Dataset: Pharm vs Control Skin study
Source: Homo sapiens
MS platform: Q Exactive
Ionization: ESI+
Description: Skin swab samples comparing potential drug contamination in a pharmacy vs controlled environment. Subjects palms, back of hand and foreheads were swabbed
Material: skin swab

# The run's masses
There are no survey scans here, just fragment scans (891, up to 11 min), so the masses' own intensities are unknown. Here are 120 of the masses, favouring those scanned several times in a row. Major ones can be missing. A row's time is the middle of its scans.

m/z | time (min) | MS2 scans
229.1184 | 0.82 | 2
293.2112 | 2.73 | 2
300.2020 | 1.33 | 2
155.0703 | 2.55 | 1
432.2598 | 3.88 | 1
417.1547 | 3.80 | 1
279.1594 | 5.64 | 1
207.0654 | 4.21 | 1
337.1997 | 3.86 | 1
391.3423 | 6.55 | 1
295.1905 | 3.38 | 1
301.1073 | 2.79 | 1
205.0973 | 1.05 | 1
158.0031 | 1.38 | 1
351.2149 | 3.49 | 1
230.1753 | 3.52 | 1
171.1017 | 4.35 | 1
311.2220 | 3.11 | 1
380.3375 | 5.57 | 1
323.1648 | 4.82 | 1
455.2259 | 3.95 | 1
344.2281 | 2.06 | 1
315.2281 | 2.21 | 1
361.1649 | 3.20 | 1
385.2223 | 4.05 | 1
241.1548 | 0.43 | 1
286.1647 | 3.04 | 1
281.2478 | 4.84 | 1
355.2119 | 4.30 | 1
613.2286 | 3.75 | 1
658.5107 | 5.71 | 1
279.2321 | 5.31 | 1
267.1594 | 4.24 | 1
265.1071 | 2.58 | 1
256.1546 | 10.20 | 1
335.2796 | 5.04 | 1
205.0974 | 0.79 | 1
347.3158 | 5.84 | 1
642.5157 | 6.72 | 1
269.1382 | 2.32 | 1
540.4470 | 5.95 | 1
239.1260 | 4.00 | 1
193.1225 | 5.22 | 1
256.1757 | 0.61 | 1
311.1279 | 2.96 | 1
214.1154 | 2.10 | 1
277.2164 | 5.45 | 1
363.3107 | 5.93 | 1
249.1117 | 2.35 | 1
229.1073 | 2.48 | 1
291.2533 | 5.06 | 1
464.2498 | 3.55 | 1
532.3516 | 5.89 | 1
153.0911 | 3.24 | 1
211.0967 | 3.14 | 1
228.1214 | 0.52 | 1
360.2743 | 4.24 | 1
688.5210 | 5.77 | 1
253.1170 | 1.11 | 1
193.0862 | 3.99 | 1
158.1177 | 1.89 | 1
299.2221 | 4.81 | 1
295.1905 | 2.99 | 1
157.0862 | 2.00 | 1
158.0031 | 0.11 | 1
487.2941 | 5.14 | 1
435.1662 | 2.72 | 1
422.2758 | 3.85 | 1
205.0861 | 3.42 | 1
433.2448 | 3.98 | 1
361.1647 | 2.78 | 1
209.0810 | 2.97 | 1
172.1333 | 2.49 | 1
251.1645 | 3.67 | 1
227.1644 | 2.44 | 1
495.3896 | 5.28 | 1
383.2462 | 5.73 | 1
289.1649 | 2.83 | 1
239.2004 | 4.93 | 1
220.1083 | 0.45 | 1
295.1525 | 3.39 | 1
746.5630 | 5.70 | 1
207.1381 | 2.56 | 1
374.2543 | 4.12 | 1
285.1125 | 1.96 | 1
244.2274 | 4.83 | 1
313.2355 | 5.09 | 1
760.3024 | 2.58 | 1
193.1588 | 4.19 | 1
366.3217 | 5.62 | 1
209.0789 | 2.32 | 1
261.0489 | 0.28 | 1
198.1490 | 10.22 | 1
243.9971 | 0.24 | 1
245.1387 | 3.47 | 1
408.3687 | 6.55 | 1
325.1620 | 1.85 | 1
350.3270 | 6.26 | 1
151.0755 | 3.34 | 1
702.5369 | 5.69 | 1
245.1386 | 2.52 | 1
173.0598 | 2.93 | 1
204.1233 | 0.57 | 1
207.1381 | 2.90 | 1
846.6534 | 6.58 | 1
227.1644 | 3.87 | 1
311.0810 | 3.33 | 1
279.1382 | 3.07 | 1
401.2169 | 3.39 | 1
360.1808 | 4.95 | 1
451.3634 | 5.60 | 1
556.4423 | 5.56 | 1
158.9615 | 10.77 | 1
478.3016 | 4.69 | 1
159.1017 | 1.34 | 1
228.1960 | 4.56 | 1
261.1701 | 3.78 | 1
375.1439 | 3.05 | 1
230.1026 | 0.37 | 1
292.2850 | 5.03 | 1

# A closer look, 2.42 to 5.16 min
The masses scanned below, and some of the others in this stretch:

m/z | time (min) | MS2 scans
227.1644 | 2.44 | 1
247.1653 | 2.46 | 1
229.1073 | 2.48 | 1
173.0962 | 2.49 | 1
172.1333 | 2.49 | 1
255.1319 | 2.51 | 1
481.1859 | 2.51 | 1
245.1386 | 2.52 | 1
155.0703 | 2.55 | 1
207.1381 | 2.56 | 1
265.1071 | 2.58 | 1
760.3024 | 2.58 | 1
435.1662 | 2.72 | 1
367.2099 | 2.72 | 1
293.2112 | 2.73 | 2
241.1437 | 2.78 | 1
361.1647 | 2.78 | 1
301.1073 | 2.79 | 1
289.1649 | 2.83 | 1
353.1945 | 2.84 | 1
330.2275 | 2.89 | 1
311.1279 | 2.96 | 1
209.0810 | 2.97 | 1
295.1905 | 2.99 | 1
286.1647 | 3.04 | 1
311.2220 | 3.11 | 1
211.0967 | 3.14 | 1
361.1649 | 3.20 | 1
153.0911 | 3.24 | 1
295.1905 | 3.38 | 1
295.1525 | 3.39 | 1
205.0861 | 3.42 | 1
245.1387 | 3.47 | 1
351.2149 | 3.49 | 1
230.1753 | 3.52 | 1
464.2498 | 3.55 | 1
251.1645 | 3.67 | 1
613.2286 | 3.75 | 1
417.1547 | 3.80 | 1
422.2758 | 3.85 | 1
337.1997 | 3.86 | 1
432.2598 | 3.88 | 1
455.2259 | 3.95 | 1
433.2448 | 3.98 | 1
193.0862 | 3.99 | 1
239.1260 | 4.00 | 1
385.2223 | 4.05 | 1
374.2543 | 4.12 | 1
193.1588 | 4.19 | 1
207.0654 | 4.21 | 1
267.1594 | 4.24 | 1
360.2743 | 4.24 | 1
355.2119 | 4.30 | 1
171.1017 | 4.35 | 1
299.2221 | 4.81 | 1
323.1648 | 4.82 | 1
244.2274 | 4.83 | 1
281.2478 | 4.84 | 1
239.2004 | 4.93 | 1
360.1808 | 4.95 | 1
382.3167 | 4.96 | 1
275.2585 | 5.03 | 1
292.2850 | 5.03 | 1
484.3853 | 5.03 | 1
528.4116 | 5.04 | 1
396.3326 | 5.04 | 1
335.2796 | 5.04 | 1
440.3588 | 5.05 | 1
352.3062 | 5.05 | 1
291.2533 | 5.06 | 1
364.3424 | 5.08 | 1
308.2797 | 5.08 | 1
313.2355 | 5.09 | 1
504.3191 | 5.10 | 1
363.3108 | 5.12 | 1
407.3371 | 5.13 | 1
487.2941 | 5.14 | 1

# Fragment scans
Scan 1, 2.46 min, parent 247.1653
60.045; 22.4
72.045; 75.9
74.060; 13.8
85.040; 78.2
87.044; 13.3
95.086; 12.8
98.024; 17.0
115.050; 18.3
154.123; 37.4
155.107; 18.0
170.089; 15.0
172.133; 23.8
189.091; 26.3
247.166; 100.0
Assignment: Losses from the precursor: C2H5NO2 to 172.133. Fragments with one fitting formula: 172.133 C9H18NO2+, 155.107 C9H15O2+, 154.123 C9H16NO+, 115.050 C4H7N2O2+, 95.086 C7H11+, 87.044 C4H7O2+, 85.040 C3H5N2O+, 74.060 C3H8NO+, 72.045 C3H6NO+, 60.045 C2H6NO+. Ranked ion formulas (unconfirmed): C11H23N2O4+, score 0.47.

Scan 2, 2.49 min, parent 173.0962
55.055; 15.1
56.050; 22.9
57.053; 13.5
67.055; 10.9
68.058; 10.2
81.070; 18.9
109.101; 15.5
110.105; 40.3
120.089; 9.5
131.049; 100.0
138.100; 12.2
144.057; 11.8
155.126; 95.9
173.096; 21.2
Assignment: Ion formula probably C12H13O+.

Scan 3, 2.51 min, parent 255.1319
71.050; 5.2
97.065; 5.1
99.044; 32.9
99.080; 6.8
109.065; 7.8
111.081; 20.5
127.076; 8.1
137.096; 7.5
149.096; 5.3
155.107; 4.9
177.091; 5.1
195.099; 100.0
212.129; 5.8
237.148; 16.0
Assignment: Ion formula probably C10H20N2NaO4+. The call may need more than this one scan. (p = 0.53).
Assigned peaks: 195.099 C9H16NaO3+ loss of CH4N2O; 155.107 C9H15O2+ loss of CH5N2NaO2; 137.096 C9H13O+; 127.076 C7H11O2+ loss of C3H9N2NaO2; 111.081 C7H11O+ loss of C3H9N2NaO3; 109.065 C7H9O+; 99.080 C6H11O+ loss of C4H9N2NaO3; 99.044 C5H7O2+ loss of C5H13N2NaO2; 97.065 C6H9O+ loss of C4H11N2NaO3; 71.050 C4H7O+ loss of C6H13N2NaO3

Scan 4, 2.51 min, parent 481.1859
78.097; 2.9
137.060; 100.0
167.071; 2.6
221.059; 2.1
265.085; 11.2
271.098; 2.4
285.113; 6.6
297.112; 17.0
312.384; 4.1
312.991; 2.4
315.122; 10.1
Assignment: Ion formula probably C27H29O8+. (p = 0.86).
Assigned peaks: 297.112 C18H17O4+ loss of C9H12O4; 285.113 C17H17O4+ loss of C10H12O4; 265.085 C17H13O3+; 137.060 C8H9O2+

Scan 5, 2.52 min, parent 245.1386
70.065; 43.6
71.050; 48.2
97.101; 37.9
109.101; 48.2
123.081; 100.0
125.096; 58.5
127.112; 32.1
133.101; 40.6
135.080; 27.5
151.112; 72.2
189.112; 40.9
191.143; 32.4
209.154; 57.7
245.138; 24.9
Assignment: Fragments with one fitting formula: 151.112 C10H15O+, 127.112 C8H15O+, 125.096 C8H13O+, 123.081 C8H11O+, 109.101 C8H13+, 97.101 C7H13+, 71.050 C4H7O+, 70.065 C4H8N+.

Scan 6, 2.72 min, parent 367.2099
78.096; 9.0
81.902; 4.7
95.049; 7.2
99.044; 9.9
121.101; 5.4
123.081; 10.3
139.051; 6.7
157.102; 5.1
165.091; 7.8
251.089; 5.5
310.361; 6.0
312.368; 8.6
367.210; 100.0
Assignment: Likely formula C18H32O6 ([M+Na]+, ion C18H32NaO6+). A better scan would help confirm this. (p = 0.72).
Assigned peaks: 367.210 C18H32NaO6+ precursor; 251.089 C11H16NaO5+ loss of C7H16O; 165.091 C10H13O2+; 157.102 C12H13+; 123.081 C8H11O+; 121.101 C9H13+; 99.044 C5H7O2+; 95.049 C6H7O+

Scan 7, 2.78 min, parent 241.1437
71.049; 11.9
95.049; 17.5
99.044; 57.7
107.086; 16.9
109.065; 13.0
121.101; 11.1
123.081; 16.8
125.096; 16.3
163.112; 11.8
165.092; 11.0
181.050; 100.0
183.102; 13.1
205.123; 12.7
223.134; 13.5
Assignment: Likely formula C13H20O4 ([M+H]+, ion C13H21O4+). (p = 0.80).
Assigned peaks: 223.134 C13H19O3+ loss of H2O; 205.123 C13H17O2+ loss of 2 H2O; 183.102 C10H15O3+ loss of C3H6O; 165.092 C10H13O2+ loss of C3H8O2; 163.112 C11H15O+ loss of C2H6O3; 125.096 C8H13O+ loss of C5H8O3; 123.081 C8H11O+ loss of C5H10O3; 121.101 C9H13+ loss of C4H8O4; 109.065 C7H9O+ loss of C6H12O3; 107.086 C8H11+ loss of C5H10O4; 99.044 C5H7O2+ loss of C8H14O2; 95.049 C6H7O+ loss of C7H14O3; 71.049 C4H7O+ loss of C9H14O3

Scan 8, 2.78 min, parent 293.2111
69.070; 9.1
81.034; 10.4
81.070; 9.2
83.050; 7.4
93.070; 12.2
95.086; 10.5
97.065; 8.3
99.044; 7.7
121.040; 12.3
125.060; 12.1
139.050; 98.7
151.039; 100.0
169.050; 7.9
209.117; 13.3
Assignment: Ion formula probably C18H29O3+. A better scan would help confirm this. (p = 0.85).
Assigned peaks: 209.117 C12H17O3+ loss of C6H12; 151.039 C8H7O3+ loss of C10H22; 125.060 C7H9O2+ loss of C11H20O; 99.044 C5H7O2+ loss of C13H22O; 97.065 C6H9O+ loss of C12H20O2; 95.086 C7H11+ loss of C11H18O3; 93.070 C7H9+; 83.050 C5H7O+; 81.070 C6H9+; 81.034 C5H5O+; 69.070 C5H9+

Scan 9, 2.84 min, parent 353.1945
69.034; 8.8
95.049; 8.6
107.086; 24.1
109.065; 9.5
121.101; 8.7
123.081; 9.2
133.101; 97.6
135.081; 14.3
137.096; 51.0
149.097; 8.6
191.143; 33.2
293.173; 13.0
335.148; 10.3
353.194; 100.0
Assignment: Ion formula probably C17H30NaO6+. This ion alone may not settle the call. (p = 0.62).
Assigned peaks: 353.194 C17H30NaO6+ precursor; 293.173 C15H26NaO4+ loss of C2H4O2; 191.143 C13H19O+; 149.097 C10H13O+; 137.096 C9H13O+; 135.081 C9H11O+; 133.101 C10H13+; 123.081 C8H11O+; 121.101 C9H13+; 109.065 C7H9O+; 107.086 C8H11+; 95.049 C6H7O+; 69.034 C4H5O+

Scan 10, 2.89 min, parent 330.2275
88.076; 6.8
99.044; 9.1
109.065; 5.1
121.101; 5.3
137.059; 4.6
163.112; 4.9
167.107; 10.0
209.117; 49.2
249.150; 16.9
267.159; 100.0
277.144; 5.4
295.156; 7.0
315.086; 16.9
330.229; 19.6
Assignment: [M+NH4]+ of C17H28O5, probably Arteether, CCOC1OC2OC3(C)CCC4C(C)CCC(C1C)C24OO3. (p = 0.83). Likely class: Prenol lipids.
Assigned peaks: 330.229 C17H32NO5+ precursor; 267.159 C15H23O4+ (piece *C1OC2OC3(C)CCC4C(C)CCC(C1C)C24OO3); 249.150 C15H21O3+; 167.107 C10H15O2+ loss of C7H17NO3; 163.112 C11H15O+; 137.059 C8H9O2+; 121.101 C9H13+; 109.065 C7H9O+; 99.044 C5H7O2+
Candidates for C17H28O5 [M+NH4]+, with the chance of each: Arteether, CCOC1OC2OC3(C)CCC4C(C)CCC(C1C)C24OO3, p=0.83; other, p=0.17

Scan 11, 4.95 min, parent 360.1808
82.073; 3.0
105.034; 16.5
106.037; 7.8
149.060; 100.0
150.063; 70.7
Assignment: Ion formula probably C20H26NO5+. (p = 0.53).
Assigned peaks: 149.060 C9H9O2+; 105.034 C7H5O+

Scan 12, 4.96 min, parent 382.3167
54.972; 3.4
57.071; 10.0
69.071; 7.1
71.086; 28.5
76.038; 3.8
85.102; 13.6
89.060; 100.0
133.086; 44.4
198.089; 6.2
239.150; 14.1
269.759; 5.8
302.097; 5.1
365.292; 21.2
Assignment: [M+NH4]+ of C19H40O6; a weak lead is 3,6,9,12,15-Pentaoxatetracosan-1-ol, CCCCCCCCCOCCOCCOCCOCCOCCO or something close to it. (p = 0.51). Likely class: Organooxygen compounds.
Assigned peaks: 133.086 C6H13O3+; 89.060 C4H9O2+; 85.102 C6H13+; 71.086 C5H11+; 69.071 C5H9+; 57.071 C4H9+
Candidates for C19H40O6 [M+NH4]+, with the chance of each: 3,6,9,12,15-Pentaoxatetracosan-1-ol, CCCCCCCCCOCCOCCOCCOCCOCCO, p=0.37; CCC(C)CCCCCOCCOCCOCCOCCOCCO, p=0.07; CCCCCCC(C)COCCOCCOCCOCCOCCO, p=0.07; CCCC(C)CCCCOCCOCCOCCOCCOCCO, p=0.05; CCCCCC(C)CCOCCOCCOCCOCCOCCO, p=0.05; other, p=0.39

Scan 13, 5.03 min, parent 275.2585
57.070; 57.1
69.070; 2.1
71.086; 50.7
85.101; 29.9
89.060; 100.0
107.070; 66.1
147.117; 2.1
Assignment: [M+H]+ of C16H34O3; a weak lead is 2-(2-dodecoxyethoxy)ethanol, CCCCCCCCCCCCOCCOCCO or something close to it. (p = 0.51).
Assigned peaks: 107.070 C4H11O3+ loss of C12H24; 85.101 C6H13+ loss of C10H22O3; 71.086 C5H11+; 57.070 C4H9+
Candidates for C16H34O3 [M+H]+, with the chance of each: 2-(2-dodecoxyethoxy)ethanol, CCCCCCCCCCCCOCCOCCO, p=0.45; other, p=0.55

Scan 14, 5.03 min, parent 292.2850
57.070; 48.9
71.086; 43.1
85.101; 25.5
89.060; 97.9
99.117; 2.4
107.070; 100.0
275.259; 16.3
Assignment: Appears at about the same time as scan 13, and together they fit one molecule, C16H34O3, as [M+H]+ there and [M+NH4]+ here. [M+NH4]+ of C16H34O3; a weak lead is 2-(2-dodecoxyethoxy)ethanol, CCCCCCCCCCCCOCCOCCO or something close to it. (p = 0.57). Likely class: Organooxygen compounds.
Assigned peaks: 275.259 C16H35O3+ loss of NH3; 107.070 C4H11O3+ loss of C12H27N; 85.101 C6H13+; 71.086 C5H11+; 57.070 C4H9+

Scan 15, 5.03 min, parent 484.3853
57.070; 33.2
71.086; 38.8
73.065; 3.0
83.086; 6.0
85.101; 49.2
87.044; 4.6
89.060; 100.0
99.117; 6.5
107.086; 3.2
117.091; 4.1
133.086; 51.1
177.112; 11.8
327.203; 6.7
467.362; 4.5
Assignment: [M+NH4]+ of C24H50O8; a weak lead is CCCCCCCCCCOCCOCCOCCOCCOCCOCCOCCO or something close to it. (p = 0.67). Likely class: Organooxygen compounds.
Assigned peaks: 327.203 C14H31O8+ loss of C10H23N; 177.112 C8H17O4+; 133.086 C6H13O3+; 117.091 C6H13O2+; 99.117 C7H15+; 89.060 C4H9O2+; 87.044 C4H7O2+; 85.101 C6H13+; 83.086 C6H11+; 71.086 C5H11+; 57.070 C4H9+

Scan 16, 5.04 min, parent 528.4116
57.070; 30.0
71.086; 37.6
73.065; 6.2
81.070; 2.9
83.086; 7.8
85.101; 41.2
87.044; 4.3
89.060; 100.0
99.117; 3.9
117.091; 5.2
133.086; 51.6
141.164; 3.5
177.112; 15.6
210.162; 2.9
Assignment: [M+NH4]+ of C26H54O9; probably CCCCCCCCCCOCCOCCOCCOCCOCCOCCOCCOCCO or a near isomer. (p = 0.71). Likely class: Organooxygen compounds.
Assigned peaks: 177.112 C8H17O4+; 133.086 C6H13O3+; 117.091 C6H13O2+; 89.060 C4H9O2+; 87.044 C4H7O2+; 85.101 C6H13+; 83.086 C6H11+; 73.065 C4H9O+; 71.086 C5H11+; 57.070 C4H9+

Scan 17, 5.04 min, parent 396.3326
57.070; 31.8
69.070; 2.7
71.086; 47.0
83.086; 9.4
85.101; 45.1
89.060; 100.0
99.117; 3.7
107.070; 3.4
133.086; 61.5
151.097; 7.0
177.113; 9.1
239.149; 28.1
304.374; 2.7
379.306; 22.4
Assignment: [M+NH4]+ of C20H42O6; a weak lead is 2-[2-[2-[2-(2-decoxyethoxy)ethoxy]ethoxy]ethoxy]ethanol, CCCCCCCCCCOCCOCCOCCOCCOCCO or something close to it. (p = 0.52). Likely class: Organooxygen compounds.
Assigned peaks: 379.306 C20H43O6+ loss of NH3; 239.149 C10H23O6+ loss of C10H23N; 177.113 C8H17O4+; 151.097 C6H15O4+; 133.086 C6H13O3+; 89.060 C4H9O2+; 85.101 C6H13+; 83.086 C6H11+; 71.086 C5H11+; 57.070 C4H9+

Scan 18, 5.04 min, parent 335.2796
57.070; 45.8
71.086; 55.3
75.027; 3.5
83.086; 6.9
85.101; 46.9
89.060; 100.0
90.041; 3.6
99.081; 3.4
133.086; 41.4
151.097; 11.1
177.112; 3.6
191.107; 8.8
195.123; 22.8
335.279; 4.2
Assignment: [M+H]+ of C18H38O5; a weak lead is 2-[2-[2-(2-decoxyethoxy)ethoxy]ethoxy]ethanol, CCCCCCCCCCOCCOCCOCCOCCO or something close to it. (p = 0.69). Likely class: Organooxygen compounds.
Assigned peaks: 335.279 C18H39O5+ precursor; 195.123 C8H19O5+ loss of C10H20; 151.097 C6H15O4+ loss of C12H24O; 85.101 C6H13+; 83.086 C6H11+; 71.086 C5H11+; 57.070 C4H9+

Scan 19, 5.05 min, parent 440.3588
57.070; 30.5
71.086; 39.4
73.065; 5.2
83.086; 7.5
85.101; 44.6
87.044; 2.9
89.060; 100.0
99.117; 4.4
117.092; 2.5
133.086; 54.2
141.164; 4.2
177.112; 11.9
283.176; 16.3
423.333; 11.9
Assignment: [M+NH4]+ of C22H46O7; a weak lead is CCCCCCCCCCOCCOCCOCCOCCOCCOCCO or something close to it. (p = 0.64). Likely class: Organooxygen compounds.
Assigned peaks: 423.333 C22H47O7+ loss of NH3; 283.176 C12H27O7+ loss of C10H23N; 177.112 C8H17O4+; 141.164 C10H21+; 133.086 C6H13O3+; 99.117 C7H15+; 89.060 C4H9O2+; 85.101 C6H13+; 83.086 C6H11+; 73.065 C4H9O+; 71.086 C5H11+; 57.070 C4H9+

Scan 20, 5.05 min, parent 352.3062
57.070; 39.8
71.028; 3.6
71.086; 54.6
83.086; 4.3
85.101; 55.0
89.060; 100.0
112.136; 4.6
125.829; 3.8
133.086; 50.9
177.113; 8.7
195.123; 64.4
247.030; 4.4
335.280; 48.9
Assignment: Elutes with scan 18, and together they fit one molecule, C18H38O5, as [M+H]+ there and [M+NH4]+ here. [M+NH4]+ of C18H38O5; a weak lead is 2-[2-[2-(2-decoxyethoxy)ethoxy]ethoxy]ethanol, CCCCCCCCCCOCCOCCOCCOCCO or something close to it. (p = 0.61). Likely class: Organooxygen compounds.
Assigned peaks: 335.280 C18H39O5+ loss of NH3; 195.123 C8H19O5+ loss of C10H23N; 85.101 C6H13+; 83.086 C6H11+; 71.086 C5H11+; 57.070 C4H9+

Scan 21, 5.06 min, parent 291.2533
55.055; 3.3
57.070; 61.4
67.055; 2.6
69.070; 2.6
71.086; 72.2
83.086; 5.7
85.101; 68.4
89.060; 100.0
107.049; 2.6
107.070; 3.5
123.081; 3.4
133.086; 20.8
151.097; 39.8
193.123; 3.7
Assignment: [M+H]+ of C16H34O4; a weak lead is 2-[2-(2-decoxyethoxy)ethoxy]ethanol, CCCCCCCCCCOCCOCCOCCO or something close to it. (p = 0.53). Likely class: Organooxygen compounds.
Assigned peaks: 151.097 C6H15O4+ loss of C10H20; 85.101 C6H13+; 83.086 C6H11+; 71.086 C5H11+; 57.070 C4H9+

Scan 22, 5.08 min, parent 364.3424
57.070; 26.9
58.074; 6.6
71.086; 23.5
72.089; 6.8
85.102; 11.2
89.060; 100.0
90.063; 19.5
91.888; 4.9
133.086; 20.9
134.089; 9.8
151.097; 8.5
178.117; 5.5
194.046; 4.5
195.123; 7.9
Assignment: [M+NH4]+ of C20H42O4; a weak lead is 2-[2-(2-tetradecoxyethoxy)ethoxy]ethanol, CCCCCCCCCCCCCCOCCOCCOCCO or something close to it. (p = 0.54). Likely class: Organooxygen compounds.
Assigned peaks: 151.097 C6H15O4+; 85.102 C6H13+; 71.086 C5H11+; 57.070 C4H9+

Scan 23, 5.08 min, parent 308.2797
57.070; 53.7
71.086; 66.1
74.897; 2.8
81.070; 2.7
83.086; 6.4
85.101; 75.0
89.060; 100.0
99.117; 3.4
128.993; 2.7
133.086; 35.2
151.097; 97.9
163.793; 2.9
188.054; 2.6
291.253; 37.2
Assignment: Appears at about the same time as scan 21, and the two masses fit one molecule, C16H34O4, as [M+H]+ there and [M+NH4]+ here. The ion is then C16H38NO4+.
Assigned peaks: 291.253 C16H35O4+ loss of NH3; 151.097 C6H15O4+ loss of C10H23N; 85.101 C6H13+; 83.086 C6H11+; 71.086 C5H11+; 57.070 C4H9+
Candidates for C16H34O4 [M+NH4]+, with the chance of each: 2-[2-(2-decoxyethoxy)ethoxy]ethanol, CCCCCCCCCCOCCOCCOCCO, p=0.49; 2-[2-[2-(8-methylnonoxy)ethoxy]ethoxy]ethanol, CC(C)CCCCCCCOCCOCCOCCO, p=0.14; 2-[2-[2-(3-methylnonoxy)ethoxy]ethoxy]ethanol, CCCCCCC(C)CCOCCOCCOCCO, p=0.06; 2-[2-[2-(7-methylnonoxy)ethoxy]ethoxy]ethanol, CCC(C)CCCCCCOCCOCCOCCO, p=0.04; other, p=0.27

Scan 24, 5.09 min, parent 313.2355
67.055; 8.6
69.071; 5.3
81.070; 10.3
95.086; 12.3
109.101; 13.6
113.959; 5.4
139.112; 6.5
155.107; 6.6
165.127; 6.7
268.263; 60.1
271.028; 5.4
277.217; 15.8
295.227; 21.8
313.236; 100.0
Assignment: Appears at about the same time as scan 21, and the two masses fit one molecule, C16H34O4, as [M+H]+ there and [M+Na]+ here. So this ion is probably C16H34NaO4+.

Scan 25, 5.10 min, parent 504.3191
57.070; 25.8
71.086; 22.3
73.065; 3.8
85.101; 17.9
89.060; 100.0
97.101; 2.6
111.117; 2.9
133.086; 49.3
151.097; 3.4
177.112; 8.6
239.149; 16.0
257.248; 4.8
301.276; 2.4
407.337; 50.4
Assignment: [M+NH4]+ of C22H46O9S; probably C12-alkyl-5-ethoxy-sulfate, CCCCCCCCCCCCOCCOCCOCCOCCOCCOS(=O)(=O)O or a near isomer. (p = 0.73). Likely class: Organic sulfuric acids and derivatives.
Assigned peaks: 407.337 C22H47O6+ loss of H3NO3S; 257.248 C16H33O2+; 239.149 C10H23O6+; 177.112 C8H17O4+; 133.086 C6H13O3+; 89.060 C4H9O2+; 85.101 C6H13+; 71.086 C5H11+; 57.070 C4H9+

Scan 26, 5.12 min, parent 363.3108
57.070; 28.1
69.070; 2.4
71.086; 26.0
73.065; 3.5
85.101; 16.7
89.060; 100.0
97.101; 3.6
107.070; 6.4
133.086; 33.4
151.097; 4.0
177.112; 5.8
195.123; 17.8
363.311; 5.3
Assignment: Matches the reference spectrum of 3,6,9,12-Tetraoxatetracosan-1-ol. Formula C20H42O5, ion [M+H]+, structure CCCCCCCCCCCCOCCOCCOCCOCCO. Branching and double-bond position are not determined by this spectrum.
Assigned peaks: 363.311 C20H43O5+ precursor; 195.123 C8H19O5+ loss of C12H24; 151.097 C6H15O4+; 107.070 C4H11O3+; 97.101 C7H13+; 85.101 C6H13+; 73.065 C4H9O+; 71.086 C5H11+; 69.070 C5H9+; 57.070 C4H9+

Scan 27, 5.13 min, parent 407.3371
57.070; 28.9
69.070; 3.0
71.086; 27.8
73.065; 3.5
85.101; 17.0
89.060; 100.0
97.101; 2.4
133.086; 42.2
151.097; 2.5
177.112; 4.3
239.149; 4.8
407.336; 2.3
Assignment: Composition C22H47O6+; not identified further. (p = 1.00). Likely class: Organooxygen compounds.
Assigned peaks: 407.336 C22H47O6+ precursor; 239.149 C10H23O6+ loss of C12H24; 85.101 C6H13+; 71.086 C5H11+; 57.070 C4H9+

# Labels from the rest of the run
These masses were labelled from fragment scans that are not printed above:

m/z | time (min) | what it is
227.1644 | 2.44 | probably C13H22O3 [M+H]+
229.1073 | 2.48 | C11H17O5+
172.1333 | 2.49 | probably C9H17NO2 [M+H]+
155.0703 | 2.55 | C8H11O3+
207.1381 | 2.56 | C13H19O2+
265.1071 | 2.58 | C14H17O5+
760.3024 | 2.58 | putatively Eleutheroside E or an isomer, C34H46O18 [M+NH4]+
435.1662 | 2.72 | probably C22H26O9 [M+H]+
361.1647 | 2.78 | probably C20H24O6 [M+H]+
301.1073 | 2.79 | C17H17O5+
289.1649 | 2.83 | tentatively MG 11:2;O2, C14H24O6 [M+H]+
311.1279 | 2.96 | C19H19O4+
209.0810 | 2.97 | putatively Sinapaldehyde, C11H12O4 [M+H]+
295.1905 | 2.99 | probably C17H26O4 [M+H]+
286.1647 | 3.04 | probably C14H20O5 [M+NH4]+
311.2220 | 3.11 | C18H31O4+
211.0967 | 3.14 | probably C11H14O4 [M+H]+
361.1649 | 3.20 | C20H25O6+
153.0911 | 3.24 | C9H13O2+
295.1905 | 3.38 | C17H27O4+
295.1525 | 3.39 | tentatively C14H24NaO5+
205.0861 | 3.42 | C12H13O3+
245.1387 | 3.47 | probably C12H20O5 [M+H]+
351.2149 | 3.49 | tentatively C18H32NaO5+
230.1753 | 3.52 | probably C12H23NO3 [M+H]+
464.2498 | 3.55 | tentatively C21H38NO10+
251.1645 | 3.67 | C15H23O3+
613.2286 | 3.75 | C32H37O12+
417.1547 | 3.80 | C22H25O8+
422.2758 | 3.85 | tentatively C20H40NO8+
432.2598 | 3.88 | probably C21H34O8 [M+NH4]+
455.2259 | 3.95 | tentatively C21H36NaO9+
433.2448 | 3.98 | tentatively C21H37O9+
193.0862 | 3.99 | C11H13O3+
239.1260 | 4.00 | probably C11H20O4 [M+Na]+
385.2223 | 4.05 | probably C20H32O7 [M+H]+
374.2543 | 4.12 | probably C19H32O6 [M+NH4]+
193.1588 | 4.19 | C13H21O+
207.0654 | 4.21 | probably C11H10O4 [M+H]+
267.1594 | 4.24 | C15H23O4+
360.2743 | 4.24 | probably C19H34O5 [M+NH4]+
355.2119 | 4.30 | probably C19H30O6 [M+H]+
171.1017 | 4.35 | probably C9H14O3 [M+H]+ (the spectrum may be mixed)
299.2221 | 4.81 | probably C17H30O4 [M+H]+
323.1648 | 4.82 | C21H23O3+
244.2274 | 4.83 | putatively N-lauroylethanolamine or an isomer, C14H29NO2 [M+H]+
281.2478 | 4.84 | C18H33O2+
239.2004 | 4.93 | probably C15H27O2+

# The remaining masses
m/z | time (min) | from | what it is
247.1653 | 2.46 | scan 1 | unknown
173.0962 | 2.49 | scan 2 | tentatively C12H13O+
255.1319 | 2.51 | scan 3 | tentatively C10H20N2NaO4+
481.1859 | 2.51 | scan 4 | tentatively C27H29O8+
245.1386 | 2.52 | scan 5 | unknown
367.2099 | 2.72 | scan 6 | probably C18H32O6 [M+Na]+
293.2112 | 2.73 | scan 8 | tentatively C18H29O3+
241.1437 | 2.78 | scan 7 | probably C13H20O4 [M+H]+
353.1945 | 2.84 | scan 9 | tentatively C17H30NaO6+
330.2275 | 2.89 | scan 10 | likely Arteether, C17H28O5 [M+NH4]+
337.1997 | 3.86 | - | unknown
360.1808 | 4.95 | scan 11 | tentatively C20H26NO5+
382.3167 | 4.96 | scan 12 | tentatively 3,6,9,12,15-Pentaoxatetracosan-1-ol or an isomer, C19H40O6 [M+NH4]+, usually a lab contaminant
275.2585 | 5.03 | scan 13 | tentatively 2-(2-dodecoxyethoxy)ethanol or an isomer, C16H34O3 [M+H]+, usually a lab contaminant
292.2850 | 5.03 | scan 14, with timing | probably [M+NH4]+ of the molecule that gives 275.2585 (tentatively 2-(2-dodecoxyethoxy)ethanol or an isomer), usually a lab contaminant
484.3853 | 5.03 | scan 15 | tentatively CCCCCCCCCCOCCOCCOCCOCCOCCOCCOCCO or an isomer, C24H50O8 [M+NH4]+, usually a lab contaminant
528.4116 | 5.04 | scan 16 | likely CCCCCCCCCCOCCOCCOCCOCCOCCOCCOCCOCCO or an isomer, C26H54O9 [M+NH4]+, usually a lab contaminant
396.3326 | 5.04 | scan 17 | tentatively 2-[2-[2-[2-(2-decoxyethoxy)ethoxy]ethoxy]ethoxy]ethanol or an isomer, C20H42O6 [M+NH4]+, usually a lab contaminant
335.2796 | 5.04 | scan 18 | tentatively 2-[2-[2-(2-decoxyethoxy)ethoxy]ethoxy]ethanol or an isomer, C18H38O5 [M+H]+, usually a lab contaminant
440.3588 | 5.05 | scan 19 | tentatively CCCCCCCCCCOCCOCCOCCOCCOCCOCCO or an isomer, C22H46O7 [M+NH4]+, usually a lab contaminant
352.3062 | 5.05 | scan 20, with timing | probably [M+NH4]+ of the molecule that gives 335.2796 (C18H38O5), usually a lab contaminant
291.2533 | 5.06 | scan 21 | tentatively 2-[2-(2-decoxyethoxy)ethoxy]ethanol or an isomer, C16H34O4 [M+H]+, usually a lab contaminant
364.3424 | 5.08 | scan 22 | tentatively 2-[2-(2-tetradecoxyethoxy)ethoxy]ethanol or an isomer, C20H42O4 [M+NH4]+, usually a lab contaminant
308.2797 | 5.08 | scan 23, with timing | probably [M+NH4]+ of the molecule that gives 291.2533 (tentatively 2-[2-(2-decoxyethoxy)ethoxy]ethanol or an isomer), usually a lab contaminant
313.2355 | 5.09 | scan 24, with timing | probably [M+Na]+ of the molecule that gives 291.2533 (tentatively 2-[2-(2-decoxyethoxy)ethoxy]ethanol or an isomer), usually a lab contaminant
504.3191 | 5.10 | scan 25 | likely C12-alkyl-5-ethoxy-sulfate or an isomer, C22H46O9S [M+NH4]+, usually a lab contaminant
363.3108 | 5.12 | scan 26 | putatively 3,6,9,12-Tetraoxatetracosan-1-ol or an isomer, C20H42O5 [M+H]+, usually a lab contaminant
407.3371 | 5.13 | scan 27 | C22H47O6+, in a PEG-type series, so probably a contaminant
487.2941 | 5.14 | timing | probably [M+H]+ of the molecule that gives 504.3191 (likely C12-alkyl-5-ethoxy-sulfate or an isomer), usually a lab contaminant

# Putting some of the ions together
- At 5.03 min, 2 masses probably come from one molecule, tentatively 2-(2-dodecoxyethoxy)ethanol or an isomer (C16H34O3), usually a lab contaminant: 275.2585 [M+H]+ and 292.2850 [M+NH4]+.
- At 5.04 min, 2 masses probably come from one molecule, tentatively 2-[2-[2-(2-decoxyethoxy)ethoxy]ethoxy]ethanol or an isomer (C18H38O5), usually a lab contaminant: 335.2796 [M+H]+ and 352.3062 [M+NH4]+.
- At 5.06 min, 3 masses probably come from one molecule, tentatively 2-[2-(2-decoxyethoxy)ethoxy]ethanol or an isomer (C16H34O4), usually a lab contaminant: 291.2533 [M+H]+, 313.2355 [M+Na]+ and 308.2797 [M+NH4]+.
- At 5.10 min, 2 masses probably come from one molecule, likely C12-alkyl-5-ethoxy-sulfate or an isomer (C22H46O9S), usually a lab contaminant: 504.3191 [M+NH4]+ and 487.2941 [M+H]+.